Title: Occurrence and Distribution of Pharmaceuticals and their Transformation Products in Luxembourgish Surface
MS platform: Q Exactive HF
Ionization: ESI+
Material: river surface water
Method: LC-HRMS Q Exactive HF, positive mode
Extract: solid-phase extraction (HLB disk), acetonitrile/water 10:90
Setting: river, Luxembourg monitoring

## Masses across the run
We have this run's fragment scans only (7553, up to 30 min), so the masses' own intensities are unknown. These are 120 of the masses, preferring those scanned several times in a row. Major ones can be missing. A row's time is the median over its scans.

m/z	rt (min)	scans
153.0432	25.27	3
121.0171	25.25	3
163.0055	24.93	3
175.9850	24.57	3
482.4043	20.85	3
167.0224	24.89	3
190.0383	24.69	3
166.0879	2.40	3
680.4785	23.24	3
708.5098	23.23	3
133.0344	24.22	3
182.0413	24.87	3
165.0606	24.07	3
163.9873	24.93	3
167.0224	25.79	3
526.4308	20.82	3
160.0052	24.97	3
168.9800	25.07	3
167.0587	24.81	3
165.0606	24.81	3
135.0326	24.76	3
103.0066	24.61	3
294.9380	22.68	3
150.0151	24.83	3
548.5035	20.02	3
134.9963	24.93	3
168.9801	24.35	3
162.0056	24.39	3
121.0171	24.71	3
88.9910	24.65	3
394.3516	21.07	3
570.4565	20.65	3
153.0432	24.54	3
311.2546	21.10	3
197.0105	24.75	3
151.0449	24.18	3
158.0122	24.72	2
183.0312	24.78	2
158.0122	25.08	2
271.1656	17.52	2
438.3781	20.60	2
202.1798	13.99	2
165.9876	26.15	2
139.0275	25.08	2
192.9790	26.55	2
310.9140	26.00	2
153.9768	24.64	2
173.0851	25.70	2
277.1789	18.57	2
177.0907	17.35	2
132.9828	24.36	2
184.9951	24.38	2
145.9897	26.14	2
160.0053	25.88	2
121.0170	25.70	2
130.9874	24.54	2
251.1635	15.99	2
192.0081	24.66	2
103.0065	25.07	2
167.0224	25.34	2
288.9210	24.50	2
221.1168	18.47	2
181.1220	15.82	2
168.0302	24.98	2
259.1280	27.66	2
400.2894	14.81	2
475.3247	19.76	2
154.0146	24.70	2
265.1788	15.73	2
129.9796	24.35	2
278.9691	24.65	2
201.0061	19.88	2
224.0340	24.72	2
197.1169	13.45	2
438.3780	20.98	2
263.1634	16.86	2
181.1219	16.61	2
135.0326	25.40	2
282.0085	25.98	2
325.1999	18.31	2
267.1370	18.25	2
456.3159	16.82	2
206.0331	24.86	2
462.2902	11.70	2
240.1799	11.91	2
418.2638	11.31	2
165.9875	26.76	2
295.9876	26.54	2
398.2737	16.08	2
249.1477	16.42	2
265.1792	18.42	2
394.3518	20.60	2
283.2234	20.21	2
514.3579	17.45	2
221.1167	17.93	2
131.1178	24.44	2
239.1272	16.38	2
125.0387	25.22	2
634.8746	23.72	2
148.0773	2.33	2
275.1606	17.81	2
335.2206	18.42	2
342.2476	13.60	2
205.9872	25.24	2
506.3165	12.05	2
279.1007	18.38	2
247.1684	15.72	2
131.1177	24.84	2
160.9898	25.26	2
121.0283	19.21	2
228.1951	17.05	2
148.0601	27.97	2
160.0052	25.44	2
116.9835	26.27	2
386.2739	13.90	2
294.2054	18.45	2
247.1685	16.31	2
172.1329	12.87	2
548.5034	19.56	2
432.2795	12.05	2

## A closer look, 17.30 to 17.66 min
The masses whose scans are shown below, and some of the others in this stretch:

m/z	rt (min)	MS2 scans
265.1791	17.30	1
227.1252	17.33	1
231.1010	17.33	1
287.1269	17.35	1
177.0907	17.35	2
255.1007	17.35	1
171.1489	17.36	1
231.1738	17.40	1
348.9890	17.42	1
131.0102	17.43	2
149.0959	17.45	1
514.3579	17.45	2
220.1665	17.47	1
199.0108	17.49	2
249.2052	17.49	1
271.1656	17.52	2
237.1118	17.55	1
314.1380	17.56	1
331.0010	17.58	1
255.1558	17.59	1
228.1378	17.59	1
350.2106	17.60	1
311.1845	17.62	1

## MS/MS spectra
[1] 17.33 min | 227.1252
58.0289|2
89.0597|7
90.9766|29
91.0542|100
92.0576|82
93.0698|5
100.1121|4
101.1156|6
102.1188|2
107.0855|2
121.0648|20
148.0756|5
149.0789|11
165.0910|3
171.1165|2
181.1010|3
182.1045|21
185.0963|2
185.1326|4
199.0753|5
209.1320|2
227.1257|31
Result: The ion is C15H16NO+. What was isolated is the M+1 isotope of that ion.

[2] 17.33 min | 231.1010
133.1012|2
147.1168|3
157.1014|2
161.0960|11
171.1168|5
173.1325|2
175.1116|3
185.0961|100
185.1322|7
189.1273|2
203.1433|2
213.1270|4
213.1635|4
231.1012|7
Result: C14H15O3+; most likely C14H14O3 as [M+H]+. No structure assigned.
Annotated peaks:
- 161.0960 = C11H13O+ loss of C3H2O2
- 185.0961 = C13H13O+ loss of CH2O2
- 231.1012 = C14H15O3+ (precursor)

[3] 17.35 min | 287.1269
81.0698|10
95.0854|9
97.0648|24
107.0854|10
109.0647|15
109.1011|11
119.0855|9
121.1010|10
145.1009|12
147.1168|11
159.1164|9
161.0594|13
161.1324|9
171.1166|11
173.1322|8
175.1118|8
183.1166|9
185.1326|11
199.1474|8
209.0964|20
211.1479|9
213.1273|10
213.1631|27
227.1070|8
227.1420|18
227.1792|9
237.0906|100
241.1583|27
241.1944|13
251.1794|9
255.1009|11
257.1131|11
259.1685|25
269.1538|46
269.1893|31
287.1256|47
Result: Tentative composition C17H19O4+.
Annotated peaks:
- 81.0698 = C6H9+
- 95.0854 = C7H11+
- 97.0648 = C6H9O+
- 107.0854 = C8H11+
- 109.0647 = C7H9O+
- 109.1011 = C8H13+
- 119.0855 = C9H11+
- 121.1010 = C9H13+
- 145.1009 = C11H13+
- 147.1168 = C11H15+
- 159.1164 = C12H15+
- 161.0594 = C10H9O2+
- 171.1166 = C13H15+
- 173.1322 = C13H17+
- 175.1118 = C12H15O+
- 183.1166 = C14H15+
- 185.1326 = C14H17+
- 199.1474 = C15H19+ loss of C2O4
- 209.0964 = C15H13O+ loss of C2H6O3
- 213.1273 = C15H17O+ loss of C2H2O3
- 227.1070 = C15H15O2+ loss of C2H4O2
- 237.0906 = C16H13O2+
- 255.1009 = C16H15O3+ loss of CH4O
- 287.1256 = C17H19O4+ (precursor)
Candidates for C17H18O4 [M+H]+, with the chance of each:
- Trichorenin C, COC1C(O)CC2C(=O)c3c(ccc4c3CCC4=O)C21C 10%
- not listed 90%

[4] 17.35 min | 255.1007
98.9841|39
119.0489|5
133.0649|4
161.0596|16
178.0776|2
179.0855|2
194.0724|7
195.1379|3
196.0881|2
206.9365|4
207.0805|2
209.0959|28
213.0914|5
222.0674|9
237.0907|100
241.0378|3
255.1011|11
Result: C16H15O3+; most likely C16H14O3 as [M+H]+. No structure assigned.
Annotated peaks:
- 119.0489 = C8H7O+
- 133.0649 = C9H9O+
- 161.0596 = C10H9O2+ loss of C6H6O
- 209.0959 = C15H13O+ loss of CH2O2
- 213.0914 = C14H13O2+ loss of C2H2O
- 237.0907 = C16H13O2+ loss of H2O
- 255.1011 = C16H15O3+ (precursor)
Candidates for C16H14O3 [M+H]+, with the chance of each:
- 3-(4-Methoxyphenyl)isochroman-1-one, COc1ccc(C2Cc3ccccc3C(=O)O2)cc1 16%
- 3-(3-methoxyphenyl)-3,4-dihydroisochromen-1-one, COc1cccc(C2Cc3ccccc3C(=O)O2)c1 3%
- 6-methoxy-3-phenyl-3,4-dihydroisochromen-1-one, COc1ccc2c(c1)CC(c1ccccc1)OC2=O 3%
- not listed 78%

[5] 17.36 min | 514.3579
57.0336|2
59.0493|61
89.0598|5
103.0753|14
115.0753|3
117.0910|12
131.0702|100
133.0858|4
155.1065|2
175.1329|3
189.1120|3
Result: C24H52NO10+; most likely C24H48O10 as [M+NH4]+. No structure assigned.
Annotated peaks:
- 59.0493 = C3H7O+
- 89.0598 = C4H9O2+
- 103.0753 = C5H11O2+
- 117.0910 = C6H13O2+
- 131.0702 = C6H11O3+
Candidates for C24H48O10 [M+NH4]+, with the chance of each:
- CC(O)COC(C)COC(C)COC(C)COC(C)COC(C)COC(C)COC(C)C(=O)O (in silico) 16%
- CC(O)COC(C)COC(C)COC(C)C(=O)OC(C)COC(C)COC(C)COC(C)CO 8%
- CC(O)COC(C)COC(C)COC(C)COC(C)COC(C)COC(C)COCCC(=O)O 4%
- not listed 72%

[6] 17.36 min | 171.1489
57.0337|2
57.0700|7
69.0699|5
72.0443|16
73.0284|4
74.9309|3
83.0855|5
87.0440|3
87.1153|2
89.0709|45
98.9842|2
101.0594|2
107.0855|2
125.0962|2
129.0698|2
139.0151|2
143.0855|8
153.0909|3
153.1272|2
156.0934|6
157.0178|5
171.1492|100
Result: [M+H]+ of C9H18N2O; a weak lead is 3-Cyclohexyl-1,1-dimethylurea, CN(C)C(=O)NC1CCCCC1 or something close to it.
Annotated peaks:
- 57.0700 = C4H9+
- 69.0699 = C5H9+
- 72.0443 = C3H6NO+ loss of C6H13N
- 83.0855 = C6H11+ loss of C3H8N2O
- 89.0709 = C3H9N2O+ loss of C6H10
- 125.0962 = C8H13O+ loss of CH6N2
- 171.1492 = C9H19N2O+ (precursor)
Candidates for C9H18N2O [M+H]+, with the chance of each:
- 3-Cyclohexyl-1,1-dimethylurea, CN(C)C(=O)NC1CCCCC1 32%
- not listed 68%

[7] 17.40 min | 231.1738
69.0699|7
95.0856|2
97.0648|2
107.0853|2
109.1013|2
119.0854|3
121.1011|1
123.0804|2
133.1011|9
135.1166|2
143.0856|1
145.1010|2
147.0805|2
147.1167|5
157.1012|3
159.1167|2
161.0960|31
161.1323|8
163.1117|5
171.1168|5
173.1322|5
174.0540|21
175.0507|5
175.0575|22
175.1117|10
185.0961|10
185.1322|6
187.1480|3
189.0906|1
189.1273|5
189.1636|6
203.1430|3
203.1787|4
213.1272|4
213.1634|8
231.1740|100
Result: C16H23O+; most likely C16H24O2 as [M+H-H2O]+. No structure assigned. A better scan would help confirm this.
Annotated peaks:
- 69.0699 = C5H9+
- 95.0856 = C7H11+
- 97.0648 = C6H9O+
- 107.0853 = C8H11+
- 109.1013 = C8H13+
- 119.0854 = C9H11+
- 121.1011 = C9H13+
- 123.0804 = C8H11O+
- 133.1011 = C10H13+ loss of C6H10O
- 135.1166 = C10H15+ loss of C6H8O
- 143.0856 = C11H11+ loss of C5H12O
- 145.1010 = C11H13+ loss of C5H10O
- 147.0805 = C10H11O+ loss of C6H12
- 147.1167 = C11H15+ loss of C5H8O
- 157.1012 = C12H13+ loss of C4H10O
- 159.1167 = C12H15+ loss of C4H8O
- 161.0960 = C11H13O+ loss of C5H10
- 161.1323 = C12H17+ loss of C4H6O
- 163.1117 = C11H15O+ loss of C5H8
- 171.1168 = C13H15+ loss of C3H8O
- 173.1322 = C13H17+ loss of C3H6O
- 175.1117 = C12H15O+ loss of C4H8
- 185.1322 = C14H17+ loss of C2H6O
- 187.1480 = C14H19+ loss of C2H4O
- 189.1273 = C13H17O+ loss of C3H6
- 189.1636 = C14H21+ loss of C2H2O
- 203.1430 = C14H19O+ loss of C2H4
- 203.1787 = C15H23+ loss of CO
- 213.1634 = C16H21+ loss of H2O
- 231.1740 = C16H23O+ (precursor)

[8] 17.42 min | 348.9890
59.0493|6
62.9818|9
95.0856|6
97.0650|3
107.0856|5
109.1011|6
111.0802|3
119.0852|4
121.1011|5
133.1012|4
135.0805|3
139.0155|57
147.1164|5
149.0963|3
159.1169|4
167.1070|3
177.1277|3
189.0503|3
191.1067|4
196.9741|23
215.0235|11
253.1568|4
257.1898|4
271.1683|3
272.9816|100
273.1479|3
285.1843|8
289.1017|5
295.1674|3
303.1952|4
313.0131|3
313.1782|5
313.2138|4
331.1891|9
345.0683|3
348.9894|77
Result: Likely Tris(1-chloro-2-propyl)phosphate, CC(CCl)OP(=O)(OC(C)CCl)OC(C)CCl or a close isomer (C9H18Cl3O4P, [M+Na]+). Likely class: Organic phosphoric acids and derivatives.
Annotated peaks:
- 59.0493 = C3H7O+
- 95.0856 = C7H11+
- 107.0856 = C8H11+
- 109.1011 = C8H13+
- 119.0852 = C9H11+
- 121.1011 = C9H13+
- 348.9894 = C9H18Cl3NaO4P+ (precursor)
Candidates for C9H18Cl3O4P [M+Na]+, with the chance of each:
- Tris(1-chloro-2-propyl)phosphate, CC(CCl)OP(=O)(OC(C)CCl)OC(C)CCl 36%
- Tris(3-chloropropyl) phosphate, O=P(OCCCCl)(OCCCCl)OCCCCl 7%
- Tris(2-chloropropyl) phosphate, CC(Cl)COP(=O)(OCC(C)Cl)OCC(C)Cl 5%
- not listed 52%

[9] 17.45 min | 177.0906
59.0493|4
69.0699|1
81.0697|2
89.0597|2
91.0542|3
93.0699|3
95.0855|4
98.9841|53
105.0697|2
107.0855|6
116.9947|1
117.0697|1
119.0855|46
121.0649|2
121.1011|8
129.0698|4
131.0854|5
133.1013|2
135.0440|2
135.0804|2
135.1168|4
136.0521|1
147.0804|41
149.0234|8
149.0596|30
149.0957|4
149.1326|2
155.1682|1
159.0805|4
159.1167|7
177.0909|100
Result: The ion is C11H13O2+.
Annotated peaks:
- 59.0493 = C3H7O+
- 81.0697 = C6H9+ loss of C5H4O2
- 91.0542 = C7H7+ loss of C4H6O2
- 93.0699 = C7H9+ loss of C4H4O2
- 95.0855 = C7H11+ loss of C4H2O2
- 107.0855 = C8H11+ loss of C3H2O2
- 119.0855 = C9H11+ loss of C2H2O2
- 121.1011 = C9H13+ loss of C2O2
- 129.0698 = C10H9+ loss of CH4O2
- 131.0854 = C10H11+ loss of CH2O2
- 133.1013 = C10H13+ loss of CO2
- 135.0804 = C9H11O+ loss of C2H2O
- 147.0804 = C10H11O+ loss of CH2O
- 149.0596 = C9H9O2+ loss of C2H4
- 149.0957 = C10H13O+ loss of CO
- 159.0805 = C11H11O+ loss of H2O
- 177.0909 = C11H13O2+ (precursor)

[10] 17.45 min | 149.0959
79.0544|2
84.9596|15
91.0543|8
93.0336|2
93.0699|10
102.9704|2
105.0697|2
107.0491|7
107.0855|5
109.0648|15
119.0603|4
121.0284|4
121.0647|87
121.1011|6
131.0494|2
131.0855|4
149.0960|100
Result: The ion is C10H13O+.
Annotated peaks:
- 91.0543 = C7H7+ loss of C3H6O
- 93.0699 = C7H9+ loss of C3H4O
- 107.0491 = C7H7O+ loss of C3H6
- 107.0855 = C8H11+ loss of C2H2O
- 109.0648 = C7H9O+ loss of C3H4
- 121.0647 = C8H9O+ loss of C2H4
- 121.1011 = C9H13+ loss of CO
- 131.0855 = C10H11+ loss of H2O
- 149.0960 = C10H13O+ (precursor)

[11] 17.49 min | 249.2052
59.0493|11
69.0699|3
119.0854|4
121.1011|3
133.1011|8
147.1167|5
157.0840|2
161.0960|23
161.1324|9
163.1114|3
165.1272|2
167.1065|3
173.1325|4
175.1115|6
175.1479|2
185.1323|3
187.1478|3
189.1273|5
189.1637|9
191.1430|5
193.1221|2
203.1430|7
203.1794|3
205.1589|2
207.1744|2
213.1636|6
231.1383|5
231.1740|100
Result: Fragments with one fitting formula: 59.0493 C3H7O+.

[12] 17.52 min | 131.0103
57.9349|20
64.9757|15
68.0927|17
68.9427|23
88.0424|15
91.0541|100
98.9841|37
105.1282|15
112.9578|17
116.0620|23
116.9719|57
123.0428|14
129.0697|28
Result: Reads as inorganic or metal-containing ion. A better scan would help confirm this.

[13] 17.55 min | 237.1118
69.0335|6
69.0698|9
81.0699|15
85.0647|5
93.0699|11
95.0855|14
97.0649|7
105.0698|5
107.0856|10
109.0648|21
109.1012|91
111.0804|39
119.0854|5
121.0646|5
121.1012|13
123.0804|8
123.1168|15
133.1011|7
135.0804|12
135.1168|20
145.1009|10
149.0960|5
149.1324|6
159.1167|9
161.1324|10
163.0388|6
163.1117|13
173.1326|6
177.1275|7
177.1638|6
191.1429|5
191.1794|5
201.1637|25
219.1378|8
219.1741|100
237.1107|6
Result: The ion is C13H17O4+. A better scan would help confirm this.
Annotated peaks:
- 69.0335 = C4H5O+
- 69.0698 = C5H9+
- 81.0699 = C6H9+
- 85.0647 = C5H9O+
- 93.0699 = C7H9+
- 95.0855 = C7H11+
- 97.0649 = C6H9O+
- 105.0698 = C8H9+
- 107.0856 = C8H11+
- 109.0648 = C7H9O+
- 109.1012 = C8H13+
- 111.0804 = C7H11O+
- 119.0854 = C9H11+
- 121.0646 = C8H9O+
- 121.1012 = C9H13+
- 123.0804 = C8H11O+
- 123.1168 = C9H15+
- 133.1011 = C10H13+
- 135.0804 = C9H11O+
- 135.1168 = C10H15+
- 145.1009 = C11H13+ loss of C2H4O4
- 149.0960 = C10H13O+ loss of C3H4O3
- 149.1324 = C11H17+ loss of C2O4
- 159.1167 = C12H15+ loss of CH2O4
- 163.0388 = C9H7O3+ loss of C4H10O
- 163.1117 = C11H15O+ loss of C2H2O3
- 237.1107 = C13H17O4+ (precursor)

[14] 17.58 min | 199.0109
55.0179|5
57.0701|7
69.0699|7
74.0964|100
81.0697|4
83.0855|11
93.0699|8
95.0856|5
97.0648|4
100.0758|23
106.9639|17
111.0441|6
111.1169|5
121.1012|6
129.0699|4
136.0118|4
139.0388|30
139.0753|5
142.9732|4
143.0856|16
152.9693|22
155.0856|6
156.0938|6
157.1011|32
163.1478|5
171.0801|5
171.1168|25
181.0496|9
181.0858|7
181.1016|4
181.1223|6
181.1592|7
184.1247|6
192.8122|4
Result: Neutral losses: C2H6O to 152.9693.

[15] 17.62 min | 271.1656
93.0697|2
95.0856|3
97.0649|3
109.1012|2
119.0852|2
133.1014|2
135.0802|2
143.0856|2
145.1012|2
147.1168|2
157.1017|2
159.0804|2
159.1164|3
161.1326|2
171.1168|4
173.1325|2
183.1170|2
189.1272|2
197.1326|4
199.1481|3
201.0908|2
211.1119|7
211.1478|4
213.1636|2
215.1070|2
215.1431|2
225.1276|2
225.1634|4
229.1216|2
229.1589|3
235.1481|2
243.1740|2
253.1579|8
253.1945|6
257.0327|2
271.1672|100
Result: Fragments with one fitting formula: 173.1325 C13H17+, 161.1326 C12H17+, 159.1164 C12H15+, 147.1168 C11H15+, 145.1012 C11H13+, 133.1014 C10H13+, 119.0852 C9H11+, 109.1012 C8H13+, 95.0856 C7H11+, 93.0697 C7H9+.

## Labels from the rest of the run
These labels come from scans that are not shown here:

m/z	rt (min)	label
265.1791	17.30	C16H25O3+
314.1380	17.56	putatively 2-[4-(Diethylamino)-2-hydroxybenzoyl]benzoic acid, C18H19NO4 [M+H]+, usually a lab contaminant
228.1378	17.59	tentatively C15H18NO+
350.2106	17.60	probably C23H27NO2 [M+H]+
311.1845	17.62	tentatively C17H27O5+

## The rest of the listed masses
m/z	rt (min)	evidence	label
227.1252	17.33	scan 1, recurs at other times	perhaps an isotope peak of C15H16NO+ (perhaps background, or a peak's tail)
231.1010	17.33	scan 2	probably C14H14O3 [M+H]+
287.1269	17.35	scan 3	tentatively C17H19O4+
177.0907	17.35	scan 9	C11H13O2+
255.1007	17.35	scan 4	probably C16H14O3 [M+H]+
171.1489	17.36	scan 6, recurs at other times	tentatively 3-Cyclohexyl-1,1-dimethylurea or an isomer, C9H18N2O [M+H]+ (perhaps background, or a peak's tail)
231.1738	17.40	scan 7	probably C16H24O2 [M+H-H2O]+
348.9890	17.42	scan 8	likely Tris(1-chloro-2-propyl)phosphate or an isomer, C9H18Cl3O4P [M+Na]+, usually a lab contaminant
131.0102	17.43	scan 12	probably an inorganic or metal-containing ion
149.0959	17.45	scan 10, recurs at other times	C10H13O+ (perhaps background, or a peak's tail)
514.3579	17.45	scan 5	probably C24H48O10 [M+NH4]+
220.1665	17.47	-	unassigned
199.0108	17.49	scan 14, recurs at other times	unassigned (perhaps background, or a peak's tail)
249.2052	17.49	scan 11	unassigned
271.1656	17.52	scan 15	unassigned
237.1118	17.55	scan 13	probably C13H17O4+
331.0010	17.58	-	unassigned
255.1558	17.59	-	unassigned